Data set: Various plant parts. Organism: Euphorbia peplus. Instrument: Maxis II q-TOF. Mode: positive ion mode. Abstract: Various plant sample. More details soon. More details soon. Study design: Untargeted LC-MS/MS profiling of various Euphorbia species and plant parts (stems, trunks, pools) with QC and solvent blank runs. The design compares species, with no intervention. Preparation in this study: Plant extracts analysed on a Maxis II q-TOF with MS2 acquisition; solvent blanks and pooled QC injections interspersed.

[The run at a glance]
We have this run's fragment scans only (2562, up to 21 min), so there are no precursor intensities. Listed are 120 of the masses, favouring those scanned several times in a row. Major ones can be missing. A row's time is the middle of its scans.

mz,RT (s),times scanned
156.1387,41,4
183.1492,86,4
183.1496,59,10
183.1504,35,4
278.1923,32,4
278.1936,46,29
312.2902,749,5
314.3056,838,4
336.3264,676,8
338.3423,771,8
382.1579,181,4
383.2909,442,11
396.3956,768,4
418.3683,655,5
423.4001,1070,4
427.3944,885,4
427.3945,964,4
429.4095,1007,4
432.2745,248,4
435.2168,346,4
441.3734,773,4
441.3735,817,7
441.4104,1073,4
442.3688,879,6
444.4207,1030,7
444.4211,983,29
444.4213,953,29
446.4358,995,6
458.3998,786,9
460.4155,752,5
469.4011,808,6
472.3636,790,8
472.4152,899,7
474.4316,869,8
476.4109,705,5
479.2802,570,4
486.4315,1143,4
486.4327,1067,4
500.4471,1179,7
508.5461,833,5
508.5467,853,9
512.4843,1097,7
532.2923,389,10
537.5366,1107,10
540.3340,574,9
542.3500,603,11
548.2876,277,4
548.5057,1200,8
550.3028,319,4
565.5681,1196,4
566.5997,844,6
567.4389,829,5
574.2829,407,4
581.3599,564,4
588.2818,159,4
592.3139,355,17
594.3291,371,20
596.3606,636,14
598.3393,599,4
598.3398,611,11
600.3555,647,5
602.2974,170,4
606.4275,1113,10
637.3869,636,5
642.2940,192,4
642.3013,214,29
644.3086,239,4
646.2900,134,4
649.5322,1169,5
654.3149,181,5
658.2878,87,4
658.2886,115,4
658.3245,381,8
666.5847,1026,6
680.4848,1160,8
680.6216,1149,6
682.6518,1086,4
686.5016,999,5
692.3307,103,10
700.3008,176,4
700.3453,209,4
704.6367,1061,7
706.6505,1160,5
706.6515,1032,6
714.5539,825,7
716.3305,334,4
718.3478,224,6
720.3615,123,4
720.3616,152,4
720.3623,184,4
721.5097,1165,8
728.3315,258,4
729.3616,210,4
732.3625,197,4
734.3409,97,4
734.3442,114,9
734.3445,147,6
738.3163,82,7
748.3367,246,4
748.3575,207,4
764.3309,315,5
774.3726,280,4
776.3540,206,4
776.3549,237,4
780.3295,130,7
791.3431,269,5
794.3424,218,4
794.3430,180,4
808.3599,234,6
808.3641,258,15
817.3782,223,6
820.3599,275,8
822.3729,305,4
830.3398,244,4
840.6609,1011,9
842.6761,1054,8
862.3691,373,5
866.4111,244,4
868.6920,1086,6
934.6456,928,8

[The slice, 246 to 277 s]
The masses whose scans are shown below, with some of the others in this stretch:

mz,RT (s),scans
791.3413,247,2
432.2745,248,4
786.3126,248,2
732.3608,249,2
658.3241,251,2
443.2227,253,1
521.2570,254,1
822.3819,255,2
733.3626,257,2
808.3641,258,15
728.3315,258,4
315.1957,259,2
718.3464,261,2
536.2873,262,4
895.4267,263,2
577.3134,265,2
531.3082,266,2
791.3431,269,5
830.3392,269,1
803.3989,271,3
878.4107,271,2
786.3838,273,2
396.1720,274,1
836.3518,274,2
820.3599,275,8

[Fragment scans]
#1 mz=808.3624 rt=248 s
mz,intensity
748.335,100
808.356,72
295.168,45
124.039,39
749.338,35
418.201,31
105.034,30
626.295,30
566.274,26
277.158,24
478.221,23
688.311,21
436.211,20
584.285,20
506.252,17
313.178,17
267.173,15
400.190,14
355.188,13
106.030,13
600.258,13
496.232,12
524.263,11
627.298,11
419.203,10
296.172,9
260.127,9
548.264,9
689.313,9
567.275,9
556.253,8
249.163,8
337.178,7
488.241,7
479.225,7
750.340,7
[M+H]+ of C43H53NO14; a weak lead is Jatrophane 3, C=C1C(OC(=O)C(C)C)C(O)C(OC(=O)c2cccnc2)C(C)(C)C=CC(C)C(OC(C)=O)C2(O)CC(C)(OC(C)=O)C(OC(=O)c3ccccc3)C2C1OC(C)=O or something close to it.
Peak assignments:
808.356: precursor
748.335: C41H50NO12+ (C2H4O2 lost)
688.311: C39H46NO10+ (C4H8O4 lost)
506.252: C30H36NO6+
488.241: C30H34NO5+
418.201: C26H28NO4+
400.190: C26H26NO3+
355.188: C22H27O4+
337.178: C22H25O3+
313.178: C20H25O3+
295.168: C20H23O2+
277.158: C20H21O+
267.173: C19H23O+
260.127: C15H18NO3+
249.163: C19H21+
124.039: C6H6NO2+
106.030: C6H4NO+
105.034: C7H5O+

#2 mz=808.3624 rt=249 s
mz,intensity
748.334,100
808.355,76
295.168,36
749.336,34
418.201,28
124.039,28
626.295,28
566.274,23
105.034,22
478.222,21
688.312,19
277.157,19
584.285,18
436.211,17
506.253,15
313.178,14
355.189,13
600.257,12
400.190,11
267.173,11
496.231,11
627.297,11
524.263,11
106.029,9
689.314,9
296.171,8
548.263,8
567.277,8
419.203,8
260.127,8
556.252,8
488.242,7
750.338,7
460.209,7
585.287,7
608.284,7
[M+H]+ of C43H53NO14; a weak lead is Jatrophane 3, C=C1C(OC(=O)C(C)C)C(O)C(OC(=O)c2cccnc2)C(C)(C)C=CC(C)C(OC(C)=O)C2(O)CC(C)(OC(C)=O)C(OC(=O)c3ccccc3)C2C1OC(C)=O or something close to it. Class: Prenol lipids.
Peak assignments:
808.355: precursor
748.334: C41H50NO12+ (C2H4O2 lost)
688.312: C39H46NO10+ (C4H8O4 lost)
496.231: C28H34NO7+
488.242: C30H34NO5+
460.209: C28H30NO5+
436.211: C26H30NO5+
418.201: C26H28NO4+
400.190: C26H26NO3+
355.189: C22H27O4+
313.178: C20H25O3+
295.168: C20H23O2+
277.157: C20H21O+
267.173: C19H23O+
260.127: C15H18NO3+
124.039: C6H6NO2+
106.029: C6H4NO+
105.034: C7H5O+

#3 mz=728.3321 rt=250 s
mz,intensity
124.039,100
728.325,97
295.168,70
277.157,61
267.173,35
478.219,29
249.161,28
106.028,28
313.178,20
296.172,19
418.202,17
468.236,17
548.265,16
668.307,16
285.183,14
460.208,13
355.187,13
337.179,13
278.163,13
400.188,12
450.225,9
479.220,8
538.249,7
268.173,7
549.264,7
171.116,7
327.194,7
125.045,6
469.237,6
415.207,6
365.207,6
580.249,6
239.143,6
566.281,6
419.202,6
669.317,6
Tentative composition C38H50NO13+.
Peak assignments:
728.325: precursor
669.317: C37H49O11+ (CHNO2 lost)
668.307: C36H46NO11+ (C2H4O2 lost)
580.249: C32H38NO9+ (C6H12O4 lost)
548.265: C32H38NO7+ (C6H12O6 lost)
538.249: C23H40NO13+ (C15H10 lost)
478.219: C28H32NO6+
468.236: C27H34NO6+
460.208: C28H30NO5+
450.225: C27H32NO5+
419.202: C23H31O7+
415.207: C24H31O6+
400.188: C26H26NO3+
365.207: C24H29O3+
355.187: C22H27O4+
337.179: C22H25O3+
327.194: C21H27O3+
313.178: C20H25O3+
295.168: C20H23O2+
285.183: C19H25O2+
277.157: C20H21O+
268.173: C11H26NO6+
267.173: C19H23O+
249.161: C19H21+
239.143: C17H19O+
171.116: C13H15+
124.039: C6H6NO2+
106.028: C6H4NO+

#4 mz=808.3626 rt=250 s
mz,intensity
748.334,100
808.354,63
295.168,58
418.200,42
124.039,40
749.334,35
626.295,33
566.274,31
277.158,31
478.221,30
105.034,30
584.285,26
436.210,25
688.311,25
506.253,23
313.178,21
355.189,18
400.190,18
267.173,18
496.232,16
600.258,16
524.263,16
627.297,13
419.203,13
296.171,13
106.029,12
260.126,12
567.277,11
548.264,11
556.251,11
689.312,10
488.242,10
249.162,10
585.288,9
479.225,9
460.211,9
[M+H]+ of C43H53NO14; a weak lead is Jatrophane 3, C=C1C(OC(=O)C(C)C)C(O)C(OC(=O)c2cccnc2)C(C)(C)C=CC(C)C(OC(C)=O)C2(O)CC(C)(OC(C)=O)C(OC(=O)c3ccccc3)C2C1OC(C)=O or something close to it. Class: Prenol lipids.
Peak assignments:
808.354: precursor
748.334: C41H50NO12+ (C2H4O2 lost)
688.311: C39H46NO10+ (C4H8O4 lost)
556.251: C30H38NO9+
436.210: C26H30NO5+
418.200: C26H28NO4+
400.190: C26H26NO3+
355.189: C22H27O4+
313.178: C20H25O3+
295.168: C20H23O2+
277.158: C20H21O+
267.173: C19H23O+
260.126: C15H18NO3+
249.162: C19H21+
124.039: C6H6NO2+
106.029: C6H4NO+
105.034: C7H5O+

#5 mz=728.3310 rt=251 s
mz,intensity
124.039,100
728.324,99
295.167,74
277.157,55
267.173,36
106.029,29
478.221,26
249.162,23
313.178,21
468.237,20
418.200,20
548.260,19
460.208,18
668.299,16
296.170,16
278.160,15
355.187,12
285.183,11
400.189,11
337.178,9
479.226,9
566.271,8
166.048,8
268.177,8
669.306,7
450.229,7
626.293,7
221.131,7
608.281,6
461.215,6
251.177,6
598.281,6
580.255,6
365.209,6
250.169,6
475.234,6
Tentative composition C38H50NO13+.
Peak assignments:
728.324: precursor
668.299: C36H46NO11+ (C2H4O2 lost)
626.293: C34H44NO10+ (C4H6O3 lost)
608.281: C34H42NO9+ (C4H8O4 lost)
580.255: C32H38NO9+ (C6H12O4 lost)
566.271: C32H40NO8+ (C6H10O5 lost)
548.260: C32H38NO7+ (C6H12O6 lost)
468.237: C27H34NO6+
461.215: C25H33O8+
460.208: C28H30NO5+
418.200: C26H28NO4+
400.189: C26H26NO3+
365.209: C24H29O3+
355.187: C22H27O4+
337.178: C22H25O3+
313.178: C20H25O3+
295.167: C20H23O2+
285.183: C19H25O2+
277.157: C20H21O+
267.173: C19H23O+
251.177: C19H23+
249.162: C19H21+
221.131: C17H17+
166.048: C8H8NO3+
124.039: C6H6NO2+
106.029: C6H4NO+

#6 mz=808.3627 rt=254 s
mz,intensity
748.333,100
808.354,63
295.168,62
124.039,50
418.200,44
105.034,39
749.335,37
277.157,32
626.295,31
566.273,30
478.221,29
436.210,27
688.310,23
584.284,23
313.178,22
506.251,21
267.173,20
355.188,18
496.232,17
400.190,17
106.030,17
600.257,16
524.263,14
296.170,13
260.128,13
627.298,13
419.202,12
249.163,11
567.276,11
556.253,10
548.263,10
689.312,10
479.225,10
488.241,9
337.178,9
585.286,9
[M+H]+ of C43H53NO14; a weak lead is Jatrophane 3, C=C1C(OC(=O)C(C)C)C(O)C(OC(=O)c2cccnc2)C(C)(C)C=CC(C)C(OC(C)=O)C2(O)CC(C)(OC(C)=O)C(OC(=O)c3ccccc3)C2C1OC(C)=O or something close to it. Class: Prenol lipids.
Peak assignments:
808.354: precursor
748.333: C41H50NO12+ (C2H4O2 lost)
688.310: C39H46NO10+ (C4H8O4 lost)
506.251: C30H36NO6+
488.241: C30H34NO5+
436.210: C26H30NO5+
418.200: C26H28NO4+
400.190: C26H26NO3+
355.188: C22H27O4+
337.178: C22H25O3+
313.178: C20H25O3+
295.168: C20H23O2+
277.157: C20H21O+
267.173: C19H23O+
260.128: C15H18NO3+
249.163: C19H21+
124.039: C6H6NO2+
106.030: C6H4NO+
105.034: C7H5O+

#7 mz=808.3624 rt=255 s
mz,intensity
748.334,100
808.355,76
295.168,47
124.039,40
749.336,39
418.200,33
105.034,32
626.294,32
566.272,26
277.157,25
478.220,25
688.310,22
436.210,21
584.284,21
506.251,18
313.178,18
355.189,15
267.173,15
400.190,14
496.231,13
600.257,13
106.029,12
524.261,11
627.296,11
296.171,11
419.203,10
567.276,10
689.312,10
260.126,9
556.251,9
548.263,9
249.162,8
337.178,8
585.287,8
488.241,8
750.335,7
[M+H]+ of C43H53NO14; a weak lead is Jatrophane 3, C=C1C(OC(=O)C(C)C)C(O)C(OC(=O)c2cccnc2)C(C)(C)C=CC(C)C(OC(C)=O)C2(O)CC(C)(OC(C)=O)C(OC(=O)c3ccccc3)C2C1OC(C)=O or something close to it.
Peak assignments:
808.355: precursor
748.334: C41H50NO12+ (C2H4O2 lost)
688.310: C39H46NO10+ (C4H8O4 lost)
556.251: C30H38NO9+
524.261: C30H38NO7+
506.251: C30H36NO6+
496.231: C28H34NO7+
488.241: C30H34NO5+
478.220: C28H32NO6+
436.210: C26H30NO5+
418.200: C26H28NO4+
400.190: C26H26NO3+
355.189: C22H27O4+
337.178: C22H25O3+
313.178: C20H25O3+
295.168: C20H23O2+
277.157: C20H21O+
267.173: C19H23O+
260.126: C15H18NO3+
249.162: C19H21+
124.039: C6H6NO2+
106.029: C6H4NO+
105.034: C7H5O+

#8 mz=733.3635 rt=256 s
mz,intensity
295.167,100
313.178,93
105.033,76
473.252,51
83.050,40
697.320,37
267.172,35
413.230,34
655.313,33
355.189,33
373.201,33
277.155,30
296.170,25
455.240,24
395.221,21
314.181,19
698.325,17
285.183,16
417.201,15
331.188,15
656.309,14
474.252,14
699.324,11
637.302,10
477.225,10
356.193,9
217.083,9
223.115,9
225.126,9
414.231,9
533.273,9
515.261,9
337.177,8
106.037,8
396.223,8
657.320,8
Precursor loses C6H6 to 655.313.

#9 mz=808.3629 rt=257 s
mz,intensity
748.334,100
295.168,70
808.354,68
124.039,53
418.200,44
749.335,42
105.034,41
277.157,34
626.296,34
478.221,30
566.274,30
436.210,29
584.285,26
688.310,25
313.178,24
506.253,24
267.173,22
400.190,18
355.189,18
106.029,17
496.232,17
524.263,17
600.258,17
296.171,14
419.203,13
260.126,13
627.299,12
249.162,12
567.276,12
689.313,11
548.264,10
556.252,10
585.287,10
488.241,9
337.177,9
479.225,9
[M+H]+ of C43H53NO14; a weak lead is Jatrophane 3, C=C1C(OC(=O)C(C)C)C(O)C(OC(=O)c2cccnc2)C(C)(C)C=CC(C)C(OC(C)=O)C2(O)CC(C)(OC(C)=O)C(OC(=O)c3ccccc3)C2C1OC(C)=O or something close to it.
Peak assignments:
808.354: precursor
748.334: C41H50NO12+ (C2H4O2 lost)
688.310: C39H46NO10+ (C4H8O4 lost)
488.241: C30H34NO5+
436.210: C26H30NO5+
418.200: C26H28NO4+
400.190: C26H26NO3+
355.189: C22H27O4+
337.177: C22H25O3+
313.178: C20H25O3+
295.168: C20H23O2+
277.157: C20H21O+
267.173: C19H23O+
260.126: C15H18NO3+
249.162: C19H21+
124.039: C6H6NO2+
106.029: C6H4NO+
105.034: C7H5O+

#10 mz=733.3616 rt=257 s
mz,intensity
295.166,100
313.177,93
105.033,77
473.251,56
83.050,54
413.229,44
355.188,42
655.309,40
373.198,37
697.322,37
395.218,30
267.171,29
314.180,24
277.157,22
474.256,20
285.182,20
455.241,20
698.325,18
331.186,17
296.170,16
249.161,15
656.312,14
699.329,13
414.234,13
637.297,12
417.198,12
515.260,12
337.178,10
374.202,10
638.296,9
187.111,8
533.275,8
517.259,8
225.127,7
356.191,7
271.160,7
Precursor loses C6H6 to 655.309.

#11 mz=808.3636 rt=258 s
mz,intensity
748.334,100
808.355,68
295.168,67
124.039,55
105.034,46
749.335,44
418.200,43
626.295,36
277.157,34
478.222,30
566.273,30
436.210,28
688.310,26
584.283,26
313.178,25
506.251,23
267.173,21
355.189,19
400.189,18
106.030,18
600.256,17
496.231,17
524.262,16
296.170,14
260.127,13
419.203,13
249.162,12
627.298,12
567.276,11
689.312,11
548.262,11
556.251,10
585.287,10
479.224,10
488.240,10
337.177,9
[M+H]+ of C43H53NO14; a weak lead is Jatrophane 3, C=C1C(OC(=O)C(C)C)C(O)C(OC(=O)c2cccnc2)C(C)(C)C=CC(C)C(OC(C)=O)C2(O)CC(C)(OC(C)=O)C(OC(=O)c3ccccc3)C2C1OC(C)=O or something close to it. Class: Prenol lipids.
Peak assignments:
808.355: precursor
748.334: C41H50NO12+ (C2H4O2 lost)
688.310: C39H46NO10+ (C4H8O4 lost)
556.251: C30H38NO9+
524.262: C30H38NO7+
506.251: C30H36NO6+
496.231: C28H34NO7+
488.240: C30H34NO5+
436.210: C26H30NO5+
418.200: C26H28NO4+
400.189: C26H26NO3+
355.189: C22H27O4+
337.177: C22H25O3+
313.178: C20H25O3+
295.168: C20H23O2+
277.157: C20H21O+
267.173: C19H23O+
260.127: C15H18NO3+
249.162: C19H21+
124.039: C6H6NO2+
106.030: C6H4NO+
105.034: C7H5O+

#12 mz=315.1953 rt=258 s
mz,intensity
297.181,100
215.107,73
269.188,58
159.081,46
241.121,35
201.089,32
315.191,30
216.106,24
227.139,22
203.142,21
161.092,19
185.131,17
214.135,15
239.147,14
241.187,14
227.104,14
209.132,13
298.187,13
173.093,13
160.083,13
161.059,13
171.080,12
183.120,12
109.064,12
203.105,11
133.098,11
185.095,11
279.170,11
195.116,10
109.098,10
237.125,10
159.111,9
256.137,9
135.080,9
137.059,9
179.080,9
Ion formula C20H27O3+; adduct and structure open.
Peak assignments:
315.191: precursor
297.181: C20H25O2+ (H2O lost)
279.170: C20H23O+ (2 H2O lost)
269.188: C19H25O+ (CH2O2 lost)
241.121: C16H17O2+ (C4H10O lost)
237.125: C17H17O+
227.104: C15H15O2+ (C5H12O lost)
215.107: C14H15O2+ (C6H12O lost)
209.132: C16H17+ (C4H10O3 lost)
203.142: C14H19O+ (C6H8O2 lost)
203.105: C13H15O2+ (C7H12O lost)
201.089: C13H13O2+ (C7H14O lost)
195.116: C15H15+ (C5H12O3 lost)
185.131: C14H17+ (C6H10O3 lost)
185.095: C13H13O+ (C7H14O2 lost)
173.093: C12H13O+ (C8H14O2 lost)
171.080: C12H11O+ (C8H16O2 lost)
161.059: C10H9O2+ (C10H18O lost)
159.081: C11H11O+ (C9H16O2 lost)
137.059: C8H9O2+ (C12H18O lost)
135.080: C9H11O+ (C11H16O2 lost)
109.064: C7H9O+

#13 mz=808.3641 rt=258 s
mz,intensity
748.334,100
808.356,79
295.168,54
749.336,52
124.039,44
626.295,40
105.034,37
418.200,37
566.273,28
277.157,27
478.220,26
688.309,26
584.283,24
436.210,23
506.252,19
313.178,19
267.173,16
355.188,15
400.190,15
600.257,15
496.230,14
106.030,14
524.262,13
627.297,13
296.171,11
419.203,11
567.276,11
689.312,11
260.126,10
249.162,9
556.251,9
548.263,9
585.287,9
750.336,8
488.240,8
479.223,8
[M+H]+ of C43H53NO14; a weak lead is Jatrophane 3, C=C1C(OC(=O)C(C)C)C(O)C(OC(=O)c2cccnc2)C(C)(C)C=CC(C)C(OC(C)=O)C2(O)CC(C)(OC(C)=O)C(OC(=O)c3ccccc3)C2C1OC(C)=O or something close to it.
Peak assignments:
808.356: precursor
748.334: C41H50NO12+ (C2H4O2 lost)
688.309: C39H46NO10+ (C4H8O4 lost)
556.251: C30H38NO9+
506.252: C30H36NO6+
496.230: C28H34NO7+
488.240: C30H34NO5+
478.220: C28H32NO6+
418.200: C26H28NO4+
400.190: C26H26NO3+
355.188: C22H27O4+
313.178: C20H25O3+
295.168: C20H23O2+
277.157: C20H21O+
267.173: C19H23O+
260.126: C15H18NO3+
249.162: C19H21+
124.039: C6H6NO2+
106.030: C6H4NO+
105.034: C7H5O+

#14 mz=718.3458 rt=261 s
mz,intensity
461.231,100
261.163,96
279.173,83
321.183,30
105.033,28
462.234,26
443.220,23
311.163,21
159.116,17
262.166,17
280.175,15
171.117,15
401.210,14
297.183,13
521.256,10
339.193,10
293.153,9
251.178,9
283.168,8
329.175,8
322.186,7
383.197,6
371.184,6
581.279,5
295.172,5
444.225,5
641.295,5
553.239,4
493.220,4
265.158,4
C37H52NO13+; most likely C37H48O13 as [M+NH4]+. No structure assigned. Class: Prenol lipids.
Peak assignments:
641.295: C35H45O11+ (C2H7NO2 lost)
581.279: C33H41O9+ (C4H11NO4 lost)
553.239: C31H37O9+ (C6H15NO4 lost)
493.220: C29H33O7+
461.231: C29H33O5+
401.210: C27H29O3+
383.197: C27H27O2+
371.184: C22H27O5+
339.193: C22H27O3+
329.175: C20H25O4+
321.183: C22H25O2+
311.163: C20H23O3+
297.183: C20H25O2+
295.172: C13H27O7+
293.153: C20H21O2+
283.168: C19H23O2+
279.173: C20H23O+
265.158: C19H21O+
261.163: C20H21+
251.178: C19H23+
171.117: C13H15+
159.116: C12H15+
105.033: C7H5O+

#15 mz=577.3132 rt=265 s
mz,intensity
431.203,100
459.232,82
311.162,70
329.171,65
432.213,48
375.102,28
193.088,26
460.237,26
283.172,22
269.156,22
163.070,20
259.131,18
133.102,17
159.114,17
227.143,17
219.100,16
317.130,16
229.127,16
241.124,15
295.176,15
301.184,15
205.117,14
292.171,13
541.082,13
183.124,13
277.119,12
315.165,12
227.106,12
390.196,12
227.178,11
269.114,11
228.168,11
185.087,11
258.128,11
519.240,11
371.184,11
Ion formula C30H45N2O9+; adduct and structure open. This ion alone may not settle the call.
Peak assignments:
315.165: C12H27O9+
292.171: C20H22NO+
258.128: C19H16N+
241.124: C16H17O2+
227.178: C17H23+
227.143: C16H19O+
227.106: C15H15O2+
219.100: C13H15O3+
205.117: C8H17N2O4+
163.070: C5H11N2O4+
133.102: C10H13+

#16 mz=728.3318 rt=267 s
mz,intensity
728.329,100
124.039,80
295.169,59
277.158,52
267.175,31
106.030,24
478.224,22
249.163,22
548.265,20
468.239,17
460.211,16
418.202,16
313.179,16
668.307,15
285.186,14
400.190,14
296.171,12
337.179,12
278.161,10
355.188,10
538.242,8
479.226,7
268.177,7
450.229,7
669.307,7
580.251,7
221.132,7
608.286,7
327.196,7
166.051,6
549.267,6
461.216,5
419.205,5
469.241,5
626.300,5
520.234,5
Tentative composition C38H50NO13+.
Peak assignments:
728.329: precursor
668.307: C36H46NO11+ (C2H4O2 lost)
626.300: C34H44NO10+ (C4H6O3 lost)
608.286: C34H42NO9+ (C4H8O4 lost)
580.251: C32H38NO9+ (C6H12O4 lost)
548.265: C32H38NO7+ (C6H12O6 lost)
400.190: C26H26NO3+
355.188: C22H27O4+
337.179: C22H25O3+
327.196: C21H27O3+
313.179: C20H25O3+
295.169: C20H23O2+
285.186: C19H25O2+
277.158: C20H21O+
267.175: C19H23O+
249.163: C19H21+
221.132: C17H17+
166.051: C8H8NO3+
124.039: C6H6NO2+
106.030: C6H4NO+

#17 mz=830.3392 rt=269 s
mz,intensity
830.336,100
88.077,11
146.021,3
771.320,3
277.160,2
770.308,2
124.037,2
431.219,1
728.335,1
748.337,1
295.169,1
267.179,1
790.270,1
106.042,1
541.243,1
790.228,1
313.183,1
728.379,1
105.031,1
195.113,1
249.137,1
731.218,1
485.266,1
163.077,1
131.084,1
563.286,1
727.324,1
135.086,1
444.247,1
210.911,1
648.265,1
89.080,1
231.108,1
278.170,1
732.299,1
C43H53NNaO14+; most likely C43H53NO14 as [M+Na]+. No structure assigned. This ion alone may not settle the call.
Peak assignments:
830.336: precursor
770.308: C41H49NNaO12+ (C2H4O2 lost)
313.183: C13H29O8+
278.170: C14H25NNaO3+
277.160: C20H21O+
267.179: C12H27O6+
146.021: C6H5NNaO2+
88.077: C4H10NO+

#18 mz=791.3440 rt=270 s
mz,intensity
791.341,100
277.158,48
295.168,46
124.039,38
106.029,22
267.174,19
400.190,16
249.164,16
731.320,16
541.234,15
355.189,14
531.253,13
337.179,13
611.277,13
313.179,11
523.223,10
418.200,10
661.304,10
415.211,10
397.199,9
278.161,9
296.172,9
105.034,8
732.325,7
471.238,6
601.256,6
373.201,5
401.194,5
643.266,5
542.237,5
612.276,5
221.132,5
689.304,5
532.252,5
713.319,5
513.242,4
C42H51N2O13+; most likely C42H50N2O13 as [M+H]+. No structure assigned.
Peak assignments:
791.341: precursor
731.320: C40H47N2O11+ (C2H4O2 lost)
689.304: C38H45N2O10+ (C4H6O3 lost)
418.200: C26H28NO4+
400.190: C26H26NO3+
295.168: C20H23O2+
277.158: C20H21O+
267.174: C19H23O+
249.164: C19H21+
221.132: C17H17+
124.039: C6H6NO2+
106.029: C6H4NO+
105.034: C7H5O+

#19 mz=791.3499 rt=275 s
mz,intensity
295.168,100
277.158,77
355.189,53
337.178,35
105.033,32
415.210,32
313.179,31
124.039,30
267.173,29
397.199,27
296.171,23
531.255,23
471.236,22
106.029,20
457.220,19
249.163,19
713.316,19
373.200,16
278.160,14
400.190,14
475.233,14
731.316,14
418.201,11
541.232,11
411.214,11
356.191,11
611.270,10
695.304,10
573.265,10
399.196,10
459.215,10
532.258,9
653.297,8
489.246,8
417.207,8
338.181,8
Tentative composition C40H55O16+.
Peak assignments:
713.316: C38H49O13+ (C2H6O3 lost)
695.304: C38H47O12+
611.270: C30H43O13+ (C10H12O3 lost)
573.265: C31H41O10+
541.232: C26H37O12+
531.255: C29H39O9+
489.246: C27H37O8+
471.236: C27H35O7+
459.215: C29H31O5+
457.220: C26H33O7+
415.210: C24H31O6+
397.199: C24H29O5+
373.200: C22H29O5+
355.189: C22H27O4+
337.178: C22H25O3+
313.179: C20H25O3+
295.168: C20H23O2+
277.158: C20H21O+
267.173: C19H23O+
249.163: C19H21+
105.033: C7H5O+

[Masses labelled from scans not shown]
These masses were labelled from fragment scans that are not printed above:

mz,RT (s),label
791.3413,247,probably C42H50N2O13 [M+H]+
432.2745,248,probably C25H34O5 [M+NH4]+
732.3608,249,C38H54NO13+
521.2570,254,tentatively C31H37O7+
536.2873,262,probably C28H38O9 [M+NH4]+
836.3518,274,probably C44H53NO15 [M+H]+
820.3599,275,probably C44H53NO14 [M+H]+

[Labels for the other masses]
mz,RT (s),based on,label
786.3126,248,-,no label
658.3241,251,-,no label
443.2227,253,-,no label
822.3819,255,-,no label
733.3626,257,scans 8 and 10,no label
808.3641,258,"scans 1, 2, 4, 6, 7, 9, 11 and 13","tentatively Jatrophane 3 or an isomer, C43H53NO14 [M+H]+"
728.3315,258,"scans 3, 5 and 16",tentatively C38H50NO13+
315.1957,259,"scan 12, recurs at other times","C20H27O3+ (perhaps background, or a peak's tail)"
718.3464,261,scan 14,probably C37H48O13 [M+NH4]+
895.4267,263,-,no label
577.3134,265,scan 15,probably C30H45N2O9+
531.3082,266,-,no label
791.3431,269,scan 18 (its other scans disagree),probably C42H50N2O13 [M+H]+
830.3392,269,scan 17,probably C43H53NO14 [M+Na]+
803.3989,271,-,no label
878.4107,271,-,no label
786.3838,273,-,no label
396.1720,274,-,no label